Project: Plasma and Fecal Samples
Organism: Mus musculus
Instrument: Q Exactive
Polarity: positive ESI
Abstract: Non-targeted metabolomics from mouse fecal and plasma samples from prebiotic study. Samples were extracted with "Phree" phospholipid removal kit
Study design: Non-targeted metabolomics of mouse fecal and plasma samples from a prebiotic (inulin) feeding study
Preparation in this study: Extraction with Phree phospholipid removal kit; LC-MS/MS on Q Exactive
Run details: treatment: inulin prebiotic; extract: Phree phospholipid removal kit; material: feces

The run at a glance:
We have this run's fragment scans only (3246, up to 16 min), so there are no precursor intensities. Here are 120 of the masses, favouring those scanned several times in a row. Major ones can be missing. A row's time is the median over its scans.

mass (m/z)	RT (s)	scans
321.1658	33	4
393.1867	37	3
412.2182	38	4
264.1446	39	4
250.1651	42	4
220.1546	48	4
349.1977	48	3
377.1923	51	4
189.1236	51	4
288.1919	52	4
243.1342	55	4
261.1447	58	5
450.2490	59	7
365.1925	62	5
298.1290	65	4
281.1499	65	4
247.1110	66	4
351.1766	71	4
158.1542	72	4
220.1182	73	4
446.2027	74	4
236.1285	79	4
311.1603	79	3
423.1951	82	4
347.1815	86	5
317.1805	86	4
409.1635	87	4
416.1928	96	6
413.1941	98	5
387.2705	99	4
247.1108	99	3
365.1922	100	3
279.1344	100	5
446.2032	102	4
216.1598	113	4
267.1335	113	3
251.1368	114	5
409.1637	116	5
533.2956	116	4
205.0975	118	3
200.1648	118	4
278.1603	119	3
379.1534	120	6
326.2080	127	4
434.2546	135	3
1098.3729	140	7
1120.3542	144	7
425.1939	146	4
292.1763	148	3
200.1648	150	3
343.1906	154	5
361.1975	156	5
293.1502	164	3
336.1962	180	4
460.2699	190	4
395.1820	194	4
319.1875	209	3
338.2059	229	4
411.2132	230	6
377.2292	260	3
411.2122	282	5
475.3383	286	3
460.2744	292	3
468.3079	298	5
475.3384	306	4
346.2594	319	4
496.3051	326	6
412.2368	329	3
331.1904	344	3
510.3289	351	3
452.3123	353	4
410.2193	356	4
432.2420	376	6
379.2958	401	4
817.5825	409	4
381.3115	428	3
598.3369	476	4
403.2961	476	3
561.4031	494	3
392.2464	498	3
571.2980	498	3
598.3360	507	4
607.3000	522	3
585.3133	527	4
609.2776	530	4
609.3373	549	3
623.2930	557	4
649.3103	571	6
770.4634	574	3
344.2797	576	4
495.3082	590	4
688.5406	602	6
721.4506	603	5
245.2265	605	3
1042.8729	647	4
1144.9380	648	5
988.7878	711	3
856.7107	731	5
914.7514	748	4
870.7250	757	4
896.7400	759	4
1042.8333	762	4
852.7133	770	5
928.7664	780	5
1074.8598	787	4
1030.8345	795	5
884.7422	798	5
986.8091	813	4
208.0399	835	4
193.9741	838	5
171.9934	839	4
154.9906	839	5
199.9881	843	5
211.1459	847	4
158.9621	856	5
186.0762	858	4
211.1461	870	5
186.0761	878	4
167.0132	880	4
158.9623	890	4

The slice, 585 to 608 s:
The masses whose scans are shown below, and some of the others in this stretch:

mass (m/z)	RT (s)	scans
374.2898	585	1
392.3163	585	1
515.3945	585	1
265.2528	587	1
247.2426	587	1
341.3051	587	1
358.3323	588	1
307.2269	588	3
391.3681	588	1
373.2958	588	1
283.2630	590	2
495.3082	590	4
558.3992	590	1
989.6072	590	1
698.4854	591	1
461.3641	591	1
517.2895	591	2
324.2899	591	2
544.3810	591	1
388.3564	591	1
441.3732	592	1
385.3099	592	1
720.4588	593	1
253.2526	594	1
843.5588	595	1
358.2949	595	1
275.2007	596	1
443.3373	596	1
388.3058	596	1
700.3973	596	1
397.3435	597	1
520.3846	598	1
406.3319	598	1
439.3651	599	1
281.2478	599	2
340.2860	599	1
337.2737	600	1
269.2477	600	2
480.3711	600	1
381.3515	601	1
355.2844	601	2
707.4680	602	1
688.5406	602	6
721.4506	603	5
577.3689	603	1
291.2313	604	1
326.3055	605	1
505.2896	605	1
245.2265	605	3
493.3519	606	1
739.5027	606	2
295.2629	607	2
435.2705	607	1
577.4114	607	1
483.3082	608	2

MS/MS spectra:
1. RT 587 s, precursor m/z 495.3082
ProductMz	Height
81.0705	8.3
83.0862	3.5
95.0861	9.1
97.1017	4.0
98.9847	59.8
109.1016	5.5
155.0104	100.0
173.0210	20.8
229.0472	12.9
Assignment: Likely formula C24H47O8P ([M+H]+, ion C24H48O8P+).
Peak formulas, by exact mass:
m/z 81.0705 C6H9+
m/z 95.0861 C7H11+
m/z 97.1017 C7H13+
m/z 98.9847 H4O4P+
m/z 109.1016 C8H13+
m/z 155.0104 C3H8O5P+
m/z 173.0210 C3H10O6P+
m/z 229.0472 C6H14O7P+

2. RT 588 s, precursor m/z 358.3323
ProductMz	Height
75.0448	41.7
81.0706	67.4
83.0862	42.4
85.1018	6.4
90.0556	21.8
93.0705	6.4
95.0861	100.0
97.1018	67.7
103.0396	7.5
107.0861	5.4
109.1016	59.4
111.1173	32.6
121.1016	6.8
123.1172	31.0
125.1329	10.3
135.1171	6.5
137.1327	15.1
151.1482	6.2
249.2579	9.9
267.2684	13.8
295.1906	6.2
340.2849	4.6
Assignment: Ion formula C21H44NO3+; adduct and structure open.
Peak formulas, by exact mass:
m/z 75.0448 C3H7O2+
m/z 81.0706 C6H9+
m/z 83.0862 C6H11+
m/z 85.1018 C6H13+
m/z 93.0705 C7H9+
m/z 95.0861 C7H11+
m/z 97.1018 C7H13+
m/z 103.0396 C4H7O3+
m/z 107.0861 C8H11+
m/z 109.1016 C8H13+
m/z 111.1173 C8H15+
m/z 121.1016 C9H13+
m/z 123.1172 C9H15+
m/z 125.1329 C9H17+
m/z 135.1171 C10H15+
m/z 137.1327 C10H17+
m/z 151.1482 C11H19+
m/z 249.2579 C18H33+
m/z 267.2684 C18H35O+ (C3H9NO2 lost)

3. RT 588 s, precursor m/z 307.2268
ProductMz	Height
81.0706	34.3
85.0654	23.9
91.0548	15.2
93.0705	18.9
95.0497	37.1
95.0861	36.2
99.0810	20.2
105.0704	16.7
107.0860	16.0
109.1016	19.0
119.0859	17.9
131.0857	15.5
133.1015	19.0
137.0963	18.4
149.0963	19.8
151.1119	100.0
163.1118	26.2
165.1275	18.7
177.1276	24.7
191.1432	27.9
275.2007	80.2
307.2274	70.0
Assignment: Ion formula C19H31O3+; adduct and structure open.
Peak formulas, by exact mass:
m/z 81.0706 C6H9+
m/z 85.0654 C5H9O+
m/z 91.0548 C7H7+
m/z 93.0705 C7H9+
m/z 95.0497 C6H7O+
m/z 95.0861 C7H11+
m/z 99.0810 C6H11O+
m/z 105.0704 C8H9+
m/z 107.0860 C8H11+
m/z 109.1016 C8H13+
m/z 119.0859 C9H11+
m/z 131.0857 C10H11+
m/z 133.1015 C10H13+
m/z 137.0963 C9H13O+
m/z 149.0963 C10H13O+
m/z 151.1119 C10H15O+
m/z 163.1118 C11H15O+
m/z 165.1275 C11H17O+
m/z 177.1276 C12H17O+
m/z 191.1432 C13H19O+
m/z 275.2007 C18H27O2+ (CH4O lost)
m/z 307.2274 C19H31O3+ precursor

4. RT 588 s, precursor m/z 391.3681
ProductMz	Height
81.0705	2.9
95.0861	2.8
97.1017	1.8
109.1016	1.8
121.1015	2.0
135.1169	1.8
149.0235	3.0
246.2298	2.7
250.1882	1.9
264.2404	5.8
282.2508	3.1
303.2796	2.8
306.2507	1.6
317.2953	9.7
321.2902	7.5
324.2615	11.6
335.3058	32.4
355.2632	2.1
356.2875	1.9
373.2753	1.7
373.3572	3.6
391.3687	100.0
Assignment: Best ion formula, uncertain: C25H47N2O+.
Peak formulas, by exact mass:
m/z 81.0705 C6H9+
m/z 95.0861 C7H11+
m/z 97.1017 C7H13+
m/z 109.1016 C8H13+
m/z 121.1015 C9H13+
m/z 135.1169 C10H15+
m/z 303.2796 C20H35N2+ (C5H12O lost)
m/z 317.2953 C21H37N2+ (C4H10O lost)
m/z 321.2902 C20H37N2O+ (C5H10 lost)
m/z 335.3058 C21H39N2O+ (C4H8 lost)
m/z 373.3572 C25H45N2+ (H2O lost)
m/z 391.3687 C25H47N2O+ precursor

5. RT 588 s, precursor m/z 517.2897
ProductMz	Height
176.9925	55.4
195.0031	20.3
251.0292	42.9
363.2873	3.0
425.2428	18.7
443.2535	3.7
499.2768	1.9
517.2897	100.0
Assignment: Appears at about the same time as scan 1, and together they fit one molecule, C24H47O8P, as [M+H]+ there and [M+Na]+ here. Tentatively the lipid LPG O-18:2 (C24H47O8P, [M+Na]+).
Peak formulas, by exact mass:
m/z 176.9925 C3H7NaO5P+
m/z 195.0031 C3H9NaO6P+
m/z 251.0292 C6H13NaO7P+
m/z 363.2873 C21H40NaO3+
m/z 425.2428 C21H39NaO5P+ (C3H8O3 lost)
m/z 443.2535 C21H41NaO6P+ (C3H6O2 lost)
m/z 517.2897 C24H47NaO8P+ precursor

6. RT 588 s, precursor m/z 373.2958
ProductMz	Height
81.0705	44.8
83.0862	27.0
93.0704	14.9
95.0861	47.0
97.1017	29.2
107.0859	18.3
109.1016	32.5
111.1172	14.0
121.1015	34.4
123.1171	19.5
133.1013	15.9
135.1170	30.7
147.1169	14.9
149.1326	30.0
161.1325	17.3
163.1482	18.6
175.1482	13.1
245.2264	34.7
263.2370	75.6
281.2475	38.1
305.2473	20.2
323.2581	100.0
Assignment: Level 3: related to MG 18:2, with +H2O (+18.0106 Da). That gives C21H41O5+. The formula is firmer than the structure.
Peak formulas, by exact mass:
m/z 81.0705 C6H9+
m/z 83.0862 C6H11+
m/z 93.0704 C7H9+
m/z 95.0861 C7H11+
m/z 97.1017 C7H13+
m/z 107.0859 C8H11+
m/z 109.1016 C8H13+
m/z 111.1172 C8H15+
m/z 121.1015 C9H13+
m/z 123.1171 C9H15+
m/z 133.1013 C10H13+
m/z 135.1170 C10H15+
m/z 147.1169 C11H15+
m/z 149.1326 C11H17+
m/z 161.1325 C12H17+
m/z 163.1482 C12H19+
m/z 175.1482 C13H19+
m/z 245.2264 C18H29+
m/z 263.2370 C18H31O+
m/z 281.2475 C18H33O2+ (C3H8O3 lost)

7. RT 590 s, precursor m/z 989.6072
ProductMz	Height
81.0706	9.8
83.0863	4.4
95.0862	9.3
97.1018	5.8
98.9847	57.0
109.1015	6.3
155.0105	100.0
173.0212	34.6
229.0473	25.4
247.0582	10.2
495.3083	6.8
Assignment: Elutes with scan 1, and together they fit one molecule, C24H47O8P, as [M+H]+ there and [2M+H]+ here. So this ion is probably C48H95O16P2+.
Peak formulas, by exact mass:
m/z 81.0706 C6H9+
m/z 83.0863 C6H11+
m/z 95.0862 C7H11+
m/z 97.1018 C7H13+
m/z 98.9847 H4O4P+
m/z 109.1015 C8H13+
m/z 155.0105 C3H8O5P+
m/z 173.0212 C3H10O6P+
m/z 229.0473 C6H14O7P+
m/z 247.0582 C6H16O8P+
m/z 495.3083 C24H48O8P+

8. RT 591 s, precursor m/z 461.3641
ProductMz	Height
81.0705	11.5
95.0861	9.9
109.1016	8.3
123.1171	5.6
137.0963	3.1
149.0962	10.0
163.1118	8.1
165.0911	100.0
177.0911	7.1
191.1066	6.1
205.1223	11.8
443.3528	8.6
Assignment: Ion formula C29H49O4+; adduct and structure open. Class: Prenol lipids.
Peak formulas, by exact mass:
m/z 81.0705 C6H9+
m/z 95.0861 C7H11+
m/z 109.1016 C8H13+
m/z 123.1171 C9H15+
m/z 149.0962 C10H13O+
m/z 163.1118 C11H15O+
m/z 165.0911 C10H13O2+
m/z 177.0911 C11H13O2+
m/z 191.1066 C12H15O2+
m/z 205.1223 C13H17O2+
m/z 443.3528 C29H47O3+ (H2O lost)

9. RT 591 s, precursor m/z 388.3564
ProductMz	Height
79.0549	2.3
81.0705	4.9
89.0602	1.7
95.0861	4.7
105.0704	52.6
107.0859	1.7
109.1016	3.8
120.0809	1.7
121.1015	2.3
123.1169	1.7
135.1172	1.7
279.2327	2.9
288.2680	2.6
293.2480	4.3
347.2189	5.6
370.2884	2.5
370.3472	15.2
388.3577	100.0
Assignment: Likely formula C26H45NO ([M+H]+, ion C26H46NO+).
Peak formulas, by exact mass:
m/z 79.0549 C6H7+
m/z 81.0705 C6H9+
m/z 95.0861 C7H11+
m/z 105.0704 C8H9+
m/z 109.1016 C8H13+
m/z 121.1015 C9H13+
m/z 288.2680 C20H34N+
m/z 370.3472 C26H44N+ (H2O lost)
m/z 388.3577 C26H46NO+ precursor

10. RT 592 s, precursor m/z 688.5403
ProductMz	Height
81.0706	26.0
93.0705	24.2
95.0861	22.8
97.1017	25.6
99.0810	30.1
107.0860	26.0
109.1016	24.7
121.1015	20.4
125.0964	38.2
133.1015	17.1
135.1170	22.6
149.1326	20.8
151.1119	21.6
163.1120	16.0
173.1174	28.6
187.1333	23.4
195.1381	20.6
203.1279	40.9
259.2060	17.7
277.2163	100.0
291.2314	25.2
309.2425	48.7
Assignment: Fragments with one fitting formula: 163.1120 C11H15O+, 151.1119 C10H15O+, 149.1326 C11H17+, 135.1170 C10H15+, 133.1015 C10H13+, 125.0964 C8H13O+, 121.1015 C9H13+, 109.1016 C8H13+, 107.0860 C8H11+, 99.0810 C6H11O+, 97.1017 C7H13+, 95.0861 C7H11+, 93.0705 C7H9+, 81.0706 C6H9+. No formula scored well. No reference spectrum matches.

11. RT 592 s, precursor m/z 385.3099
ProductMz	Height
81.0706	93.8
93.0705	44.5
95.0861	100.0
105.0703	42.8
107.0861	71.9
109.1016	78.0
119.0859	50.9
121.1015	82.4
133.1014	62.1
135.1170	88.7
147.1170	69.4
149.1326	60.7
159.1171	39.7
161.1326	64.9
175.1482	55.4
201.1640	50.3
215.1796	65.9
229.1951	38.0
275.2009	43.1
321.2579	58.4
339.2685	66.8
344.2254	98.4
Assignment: Neutral losses: C2H6O to 339.2685. Fragments with one fitting formula: 161.1326 C12H17+, 159.1171 C12H15+, 149.1326 C11H17+, 147.1170 C11H15+, 135.1170 C10H15+, 133.1014 C10H13+, 121.1015 C9H13+, 119.0859 C9H11+, 109.1016 C8H13+, 107.0861 C8H11+, 105.0703 C8H9+, 95.0861 C7H11+, 93.0705 C7H9+, 81.0706 C6H9+. No formula scored well. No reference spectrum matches.

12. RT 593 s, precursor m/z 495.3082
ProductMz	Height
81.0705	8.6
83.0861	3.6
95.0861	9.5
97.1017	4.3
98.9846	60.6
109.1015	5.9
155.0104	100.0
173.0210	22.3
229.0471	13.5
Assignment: Elutes with scan 5, and the two masses fit one molecule, C24H47O8P, as [M+Na]+ there and [M+H]+ here. That would make the ion C24H48O8P+.
Peak formulas, by exact mass:
m/z 81.0705 C6H9+
m/z 95.0861 C7H11+
m/z 97.1017 C7H13+
m/z 98.9846 H4O4P+
m/z 109.1015 C8H13+
m/z 155.0104 C3H8O5P+
m/z 173.0210 C3H10O6P+
m/z 229.0471 C6H14O7P+

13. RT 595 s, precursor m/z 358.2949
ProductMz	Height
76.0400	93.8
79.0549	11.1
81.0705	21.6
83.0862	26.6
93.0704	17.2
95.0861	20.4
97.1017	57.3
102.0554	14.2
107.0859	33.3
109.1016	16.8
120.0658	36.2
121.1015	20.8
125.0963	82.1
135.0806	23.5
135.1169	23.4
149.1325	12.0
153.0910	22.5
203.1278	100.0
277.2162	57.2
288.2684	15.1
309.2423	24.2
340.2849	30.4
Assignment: Ion formula C20H40NO4+; adduct and structure open.
Peak formulas, by exact mass:
m/z 76.0400 C2H6NO2+
m/z 79.0549 C6H7+
m/z 81.0705 C6H9+
m/z 83.0862 C6H11+
m/z 93.0704 C7H9+
m/z 95.0861 C7H11+
m/z 97.1017 C7H13+
m/z 102.0554 C4H8NO2+
m/z 107.0859 C8H11+
m/z 109.1016 C8H13+
m/z 120.0658 C4H10NO3+
m/z 121.1015 C9H13+
m/z 125.0963 C8H13O+
m/z 135.0806 C9H11O+
m/z 135.1169 C10H15+
m/z 149.1325 C11H17+
m/z 153.0910 C9H13O2+
m/z 203.1278 C10H19O4+
m/z 277.2162 C18H29O2+
m/z 309.2423 C19H33O3+
m/z 340.2849 C20H38NO3+ (H2O lost)

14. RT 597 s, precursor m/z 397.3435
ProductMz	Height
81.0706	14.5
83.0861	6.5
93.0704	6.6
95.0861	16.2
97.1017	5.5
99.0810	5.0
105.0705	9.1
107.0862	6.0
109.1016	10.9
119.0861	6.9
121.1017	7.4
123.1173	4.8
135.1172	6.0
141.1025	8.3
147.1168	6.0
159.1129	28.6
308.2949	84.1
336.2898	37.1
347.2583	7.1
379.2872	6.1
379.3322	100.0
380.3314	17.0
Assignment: Level 4: C23H44N2O3 | [M+H]+.
Peak formulas, by exact mass:
m/z 81.0706 C6H9+
m/z 83.0861 C6H11+
m/z 93.0704 C7H9+
m/z 95.0861 C7H11+
m/z 97.1017 C7H13+
m/z 99.0810 C6H11O+
m/z 105.0705 C8H9+
m/z 107.0862 C8H11+
m/z 109.1016 C8H13+
m/z 119.0861 C9H11+
m/z 121.1017 C9H13+
m/z 123.1173 C9H15+
m/z 135.1172 C10H15+
m/z 141.1025 C7H13N2O+
m/z 147.1168 C11H15+
m/z 159.1129 C7H15N2O2+
m/z 308.2949 C20H38NO+ (C3H7NO2 lost)
m/z 336.2898 C21H38NO2+ (C2H7NO lost)
m/z 379.3322 C23H43N2O2+ (H2O lost)

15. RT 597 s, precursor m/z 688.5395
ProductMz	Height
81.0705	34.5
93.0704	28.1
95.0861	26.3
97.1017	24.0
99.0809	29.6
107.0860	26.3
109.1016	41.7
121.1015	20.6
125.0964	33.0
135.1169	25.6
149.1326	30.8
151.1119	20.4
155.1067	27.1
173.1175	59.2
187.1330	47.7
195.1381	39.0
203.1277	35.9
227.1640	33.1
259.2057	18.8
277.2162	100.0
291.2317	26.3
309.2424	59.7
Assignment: Fragments with one fitting formula: 173.1175 C9H17O3+, 151.1119 C10H15O+, 149.1326 C11H17+, 135.1169 C10H15+, 125.0964 C8H13O+, 121.1015 C9H13+, 109.1016 C8H13+, 107.0860 C8H11+, 99.0809 C6H11O+, 97.1017 C7H13+, 95.0861 C7H11+, 93.0704 C7H9+, 81.0705 C6H9+. No formula scored well. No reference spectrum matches.

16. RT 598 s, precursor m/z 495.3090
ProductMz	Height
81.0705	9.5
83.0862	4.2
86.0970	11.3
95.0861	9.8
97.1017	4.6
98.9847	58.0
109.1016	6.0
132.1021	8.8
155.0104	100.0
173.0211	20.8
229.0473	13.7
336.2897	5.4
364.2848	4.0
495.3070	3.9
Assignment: Elutes with scan 5, and the two masses fit one molecule, C24H47O8P, as [M+Na]+ there and [M+H]+ here. Going by this scan only: Fragments with one fitting formula: 132.1021 C6H14NO2+, 109.1016 C8H13+, 95.0861 C7H11+, 86.0970 C5H12N+, 81.0705 C6H9+. No formula scored well. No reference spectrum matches.

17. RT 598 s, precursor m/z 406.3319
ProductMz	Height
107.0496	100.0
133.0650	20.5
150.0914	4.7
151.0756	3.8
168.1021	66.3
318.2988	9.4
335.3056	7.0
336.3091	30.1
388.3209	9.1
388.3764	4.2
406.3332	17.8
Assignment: Likely formula C25H43NO3 ([M+H]+, ion C25H44NO3+).
Structure candidates for C25H43NO3 [M+H]+, most likely first:
CCCCCCCCCCCCCCCC(=O)NC(CO)Cc1ccc(O)cc1 (in silico) 17%
other 83%
Peak formulas, by exact mass:
m/z 107.0496 C7H7O+
m/z 133.0650 C9H9O+
m/z 150.0914 C9H12NO+
m/z 168.1021 C9H14NO2+
m/z 388.3209 C25H42NO2+ (H2O lost)
m/z 406.3332 C25H44NO3+ precursor

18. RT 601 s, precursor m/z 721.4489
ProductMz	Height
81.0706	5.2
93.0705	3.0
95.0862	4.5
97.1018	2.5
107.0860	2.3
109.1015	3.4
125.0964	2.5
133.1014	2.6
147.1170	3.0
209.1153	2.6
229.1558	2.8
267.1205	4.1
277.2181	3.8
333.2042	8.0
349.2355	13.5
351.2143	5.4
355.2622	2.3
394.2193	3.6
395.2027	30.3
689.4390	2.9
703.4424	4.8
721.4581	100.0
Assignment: Fragments with one fitting formula: 147.1170 C11H15+, 133.1014 C10H13+, 125.0964 C8H13O+, 109.1015 C8H13+, 107.0860 C8H11+, 97.1018 C7H13+, 95.0862 C7H11+, 93.0705 C7H9+, 81.0706 C6H9+. Ranked ion formulas (unconfirmed): C35H65N2O13+ 0.10. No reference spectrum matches.

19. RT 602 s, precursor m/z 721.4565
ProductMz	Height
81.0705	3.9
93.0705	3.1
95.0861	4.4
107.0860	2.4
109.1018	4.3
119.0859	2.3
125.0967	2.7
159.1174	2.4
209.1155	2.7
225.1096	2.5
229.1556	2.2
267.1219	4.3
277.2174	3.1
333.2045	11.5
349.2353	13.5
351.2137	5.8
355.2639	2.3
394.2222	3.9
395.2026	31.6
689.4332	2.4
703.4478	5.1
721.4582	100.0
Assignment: Neutral losses: H2O to 703.4478. Fragments with one fitting formula: 159.1174 C12H15+, 125.0967 C8H13O+, 119.0859 C9H11+, 109.1018 C8H13+, 107.0860 C8H11+, 95.0861 C7H11+, 93.0705 C7H9+, 81.0705 C6H9+. No formula scored well. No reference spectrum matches.

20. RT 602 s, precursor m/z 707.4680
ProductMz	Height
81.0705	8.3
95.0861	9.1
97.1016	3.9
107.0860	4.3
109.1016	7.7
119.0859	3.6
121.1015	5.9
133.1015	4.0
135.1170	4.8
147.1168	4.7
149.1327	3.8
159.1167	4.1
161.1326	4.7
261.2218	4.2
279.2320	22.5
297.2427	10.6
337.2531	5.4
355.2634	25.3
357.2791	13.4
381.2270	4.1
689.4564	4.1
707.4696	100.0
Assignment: Neutral losses: H2O to 689.4564. Ranked ion formulas (unconfirmed): C47H63O5+ 0.64; C35H67N2O12+ 0.16. The first would be C47H62O5 as [M+H]+. Assuming C47H63O5+: fragments: 689.4564 C47H61O4+, 357.2791 C24H37O2+, 355.2634 C24H35O2+, 337.2531 C24H33O+, 297.2427 C18H33O3+, 279.2320 C18H31O2+, 261.2218 C18H29O+, 161.1326 C12H17+, 159.1167 C12H15+, 149.1327 C11H17+, 147.1168 C11H15+, 135.1170 C10H15+, 133.1015 C10H13+, 121.1015 C9H13+, 119.0859 C9H11+, 109.1016 C8H13+, 107.0860 C8H11+, 97.1016 C7H13+, 95.0861 C7H11+, 81.0705 C6H9+. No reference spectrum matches.

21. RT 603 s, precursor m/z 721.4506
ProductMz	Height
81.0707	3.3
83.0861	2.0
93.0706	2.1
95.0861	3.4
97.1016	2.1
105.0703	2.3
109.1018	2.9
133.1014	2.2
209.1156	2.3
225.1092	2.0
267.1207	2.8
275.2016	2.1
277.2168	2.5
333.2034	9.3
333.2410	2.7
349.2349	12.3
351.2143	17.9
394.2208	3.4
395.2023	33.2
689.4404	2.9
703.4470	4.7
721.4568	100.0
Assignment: Fragments with one fitting formula: 133.1014 C10H13+, 109.1018 C8H13+, 105.0703 C8H9+, 97.1016 C7H13+, 95.0861 C7H11+, 93.0706 C7H9+, 83.0861 C6H11+, 81.0707 C6H9+. No formula scored well. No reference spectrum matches.

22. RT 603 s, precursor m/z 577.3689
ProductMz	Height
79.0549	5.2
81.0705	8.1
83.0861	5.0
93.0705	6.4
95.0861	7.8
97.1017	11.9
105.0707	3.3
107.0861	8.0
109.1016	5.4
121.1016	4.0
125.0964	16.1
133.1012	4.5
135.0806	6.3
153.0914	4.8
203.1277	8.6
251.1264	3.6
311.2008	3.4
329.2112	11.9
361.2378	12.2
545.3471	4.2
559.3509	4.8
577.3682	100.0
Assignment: Fragments with one fitting formula: 135.0806 C9H11O+, 133.1012 C10H13+, 125.0964 C8H13O+, 121.1016 C9H13+, 109.1016 C8H13+, 107.0861 C8H11+, 105.0707 C8H9+, 97.1017 C7H13+, 95.0861 C7H11+, 93.0705 C7H9+, 83.0861 C6H11+, 81.0705 C6H9+, 79.0549 C6H7+. No formula scored well. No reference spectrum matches.

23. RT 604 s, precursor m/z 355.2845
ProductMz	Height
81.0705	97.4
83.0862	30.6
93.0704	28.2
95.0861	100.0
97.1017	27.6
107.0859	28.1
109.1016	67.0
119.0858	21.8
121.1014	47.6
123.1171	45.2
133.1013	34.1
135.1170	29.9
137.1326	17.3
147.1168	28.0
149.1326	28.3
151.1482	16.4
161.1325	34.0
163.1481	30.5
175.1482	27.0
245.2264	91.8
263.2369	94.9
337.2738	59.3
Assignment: Likely formula C21H38O4 ([M+H]+, ion C21H39O4+).
Peak formulas, by exact mass:
m/z 81.0705 C6H9+
m/z 83.0862 C6H11+
m/z 93.0704 C7H9+
m/z 95.0861 C7H11+
m/z 97.1017 C7H13+
m/z 107.0859 C8H11+
m/z 109.1016 C8H13+
m/z 119.0858 C9H11+
m/z 121.1014 C9H13+
m/z 123.1171 C9H15+
m/z 133.1013 C10H13+
m/z 135.1170 C10H15+
m/z 137.1326 C10H17+
m/z 147.1168 C11H15+
m/z 149.1326 C11H17+
m/z 151.1482 C11H19+
m/z 161.1325 C12H17+
m/z 163.1481 C12H19+
m/z 175.1482 C13H19+
m/z 245.2264 C18H29+
m/z 263.2369 C18H31O+ (C3H8O3 lost)
m/z 337.2738 C21H37O3+ (H2O lost)

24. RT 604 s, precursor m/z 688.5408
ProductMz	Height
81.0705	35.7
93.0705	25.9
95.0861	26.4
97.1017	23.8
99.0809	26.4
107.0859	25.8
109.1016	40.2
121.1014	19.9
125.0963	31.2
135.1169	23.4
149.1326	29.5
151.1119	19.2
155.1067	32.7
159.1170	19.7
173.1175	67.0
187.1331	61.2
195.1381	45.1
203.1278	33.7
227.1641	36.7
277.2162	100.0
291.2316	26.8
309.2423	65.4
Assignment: Fragments with one fitting formula: 173.1175 C9H17O3+, 159.1170 C12H15+, 149.1326 C11H17+, 135.1169 C10H15+, 125.0963 C8H13O+, 121.1014 C9H13+, 109.1016 C8H13+, 107.0859 C8H11+, 99.0809 C6H11O+, 97.1017 C7H13+, 95.0861 C7H11+, 93.0705 C7H9+, 81.0705 C6H9+. No formula scored well. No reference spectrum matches.

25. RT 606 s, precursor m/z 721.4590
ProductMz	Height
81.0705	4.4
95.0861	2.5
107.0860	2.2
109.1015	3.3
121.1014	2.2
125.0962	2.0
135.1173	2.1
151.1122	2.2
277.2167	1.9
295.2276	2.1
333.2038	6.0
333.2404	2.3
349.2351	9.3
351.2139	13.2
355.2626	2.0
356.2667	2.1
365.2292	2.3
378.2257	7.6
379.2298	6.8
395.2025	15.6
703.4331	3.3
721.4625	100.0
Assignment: Fragments with one fitting formula: 151.1122 C10H15O+, 135.1173 C10H15+, 125.0962 C8H13O+, 121.1014 C9H13+, 109.1015 C8H13+, 107.0860 C8H11+, 95.0861 C7H11+, 81.0705 C6H9+. No formula scored well. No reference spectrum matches.

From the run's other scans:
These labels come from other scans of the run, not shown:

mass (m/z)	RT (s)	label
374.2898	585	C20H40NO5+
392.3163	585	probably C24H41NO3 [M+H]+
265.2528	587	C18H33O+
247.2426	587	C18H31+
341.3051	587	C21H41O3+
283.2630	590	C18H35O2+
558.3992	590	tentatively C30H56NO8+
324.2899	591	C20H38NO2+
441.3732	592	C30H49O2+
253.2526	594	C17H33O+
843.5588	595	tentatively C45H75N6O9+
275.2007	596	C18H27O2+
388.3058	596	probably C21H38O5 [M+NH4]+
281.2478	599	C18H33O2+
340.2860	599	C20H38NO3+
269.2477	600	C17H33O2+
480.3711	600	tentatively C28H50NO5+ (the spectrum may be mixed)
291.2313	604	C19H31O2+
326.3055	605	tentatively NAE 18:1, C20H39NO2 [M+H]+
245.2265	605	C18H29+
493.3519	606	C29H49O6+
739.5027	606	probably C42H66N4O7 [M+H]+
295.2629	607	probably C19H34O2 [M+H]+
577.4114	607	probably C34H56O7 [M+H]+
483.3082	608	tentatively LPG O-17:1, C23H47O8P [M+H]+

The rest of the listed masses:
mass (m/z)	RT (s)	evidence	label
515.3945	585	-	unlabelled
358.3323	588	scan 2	C21H44NO3+
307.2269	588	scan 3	C19H31O3+
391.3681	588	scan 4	tentatively C25H47N2O+
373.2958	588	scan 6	C21H41O5+
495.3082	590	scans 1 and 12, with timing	probably [M+H]+ of the molecule that gives 517.2895 (tentatively LPG O-18:2)
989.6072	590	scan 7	tentatively C48H95O16P2+
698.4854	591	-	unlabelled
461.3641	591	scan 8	C29H49O4+
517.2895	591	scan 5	tentatively LPG O-18:2, C24H47O8P [M+Na]+
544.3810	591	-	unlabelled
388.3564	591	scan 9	probably C26H45NO [M+H]+
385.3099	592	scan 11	unlabelled
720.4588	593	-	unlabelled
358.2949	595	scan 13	C20H40NO4+
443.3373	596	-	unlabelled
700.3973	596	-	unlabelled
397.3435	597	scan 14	probably C23H44N2O3 [M+H]+
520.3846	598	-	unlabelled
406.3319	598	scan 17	probably C25H43NO3 [M+H]+
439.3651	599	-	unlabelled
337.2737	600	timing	probably [M+H-H2O]+ of the molecule that gives 355.2844 (C21H38O4)
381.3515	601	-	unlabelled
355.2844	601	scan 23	probably C21H38O4 [M+H]+
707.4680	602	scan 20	unlabelled
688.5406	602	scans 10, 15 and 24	unlabelled
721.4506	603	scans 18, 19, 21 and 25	unlabelled
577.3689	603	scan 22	unlabelled
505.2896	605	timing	probably [M+Na]+ of the molecule that gives 483.3082 (tentatively LPG O-17:1)
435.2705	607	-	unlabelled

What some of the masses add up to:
- At 591 s, 2 masses probably come from one molecule, tentatively LPG O-18:2 (C24H47O8P): 517.2895 [M+Na]+ and 495.3082 [M+H]+.
- At 601 s, 2 masses probably come from one molecule, C21H38O4: 355.2844 [M+H]+ and 337.2737 [M+H-H2O]+.
- At 608 s, 2 masses probably come from one molecule, tentatively LPG O-17:1 (C23H47O8P): 483.3082 [M+H]+ and 505.2896 [M+Na]+.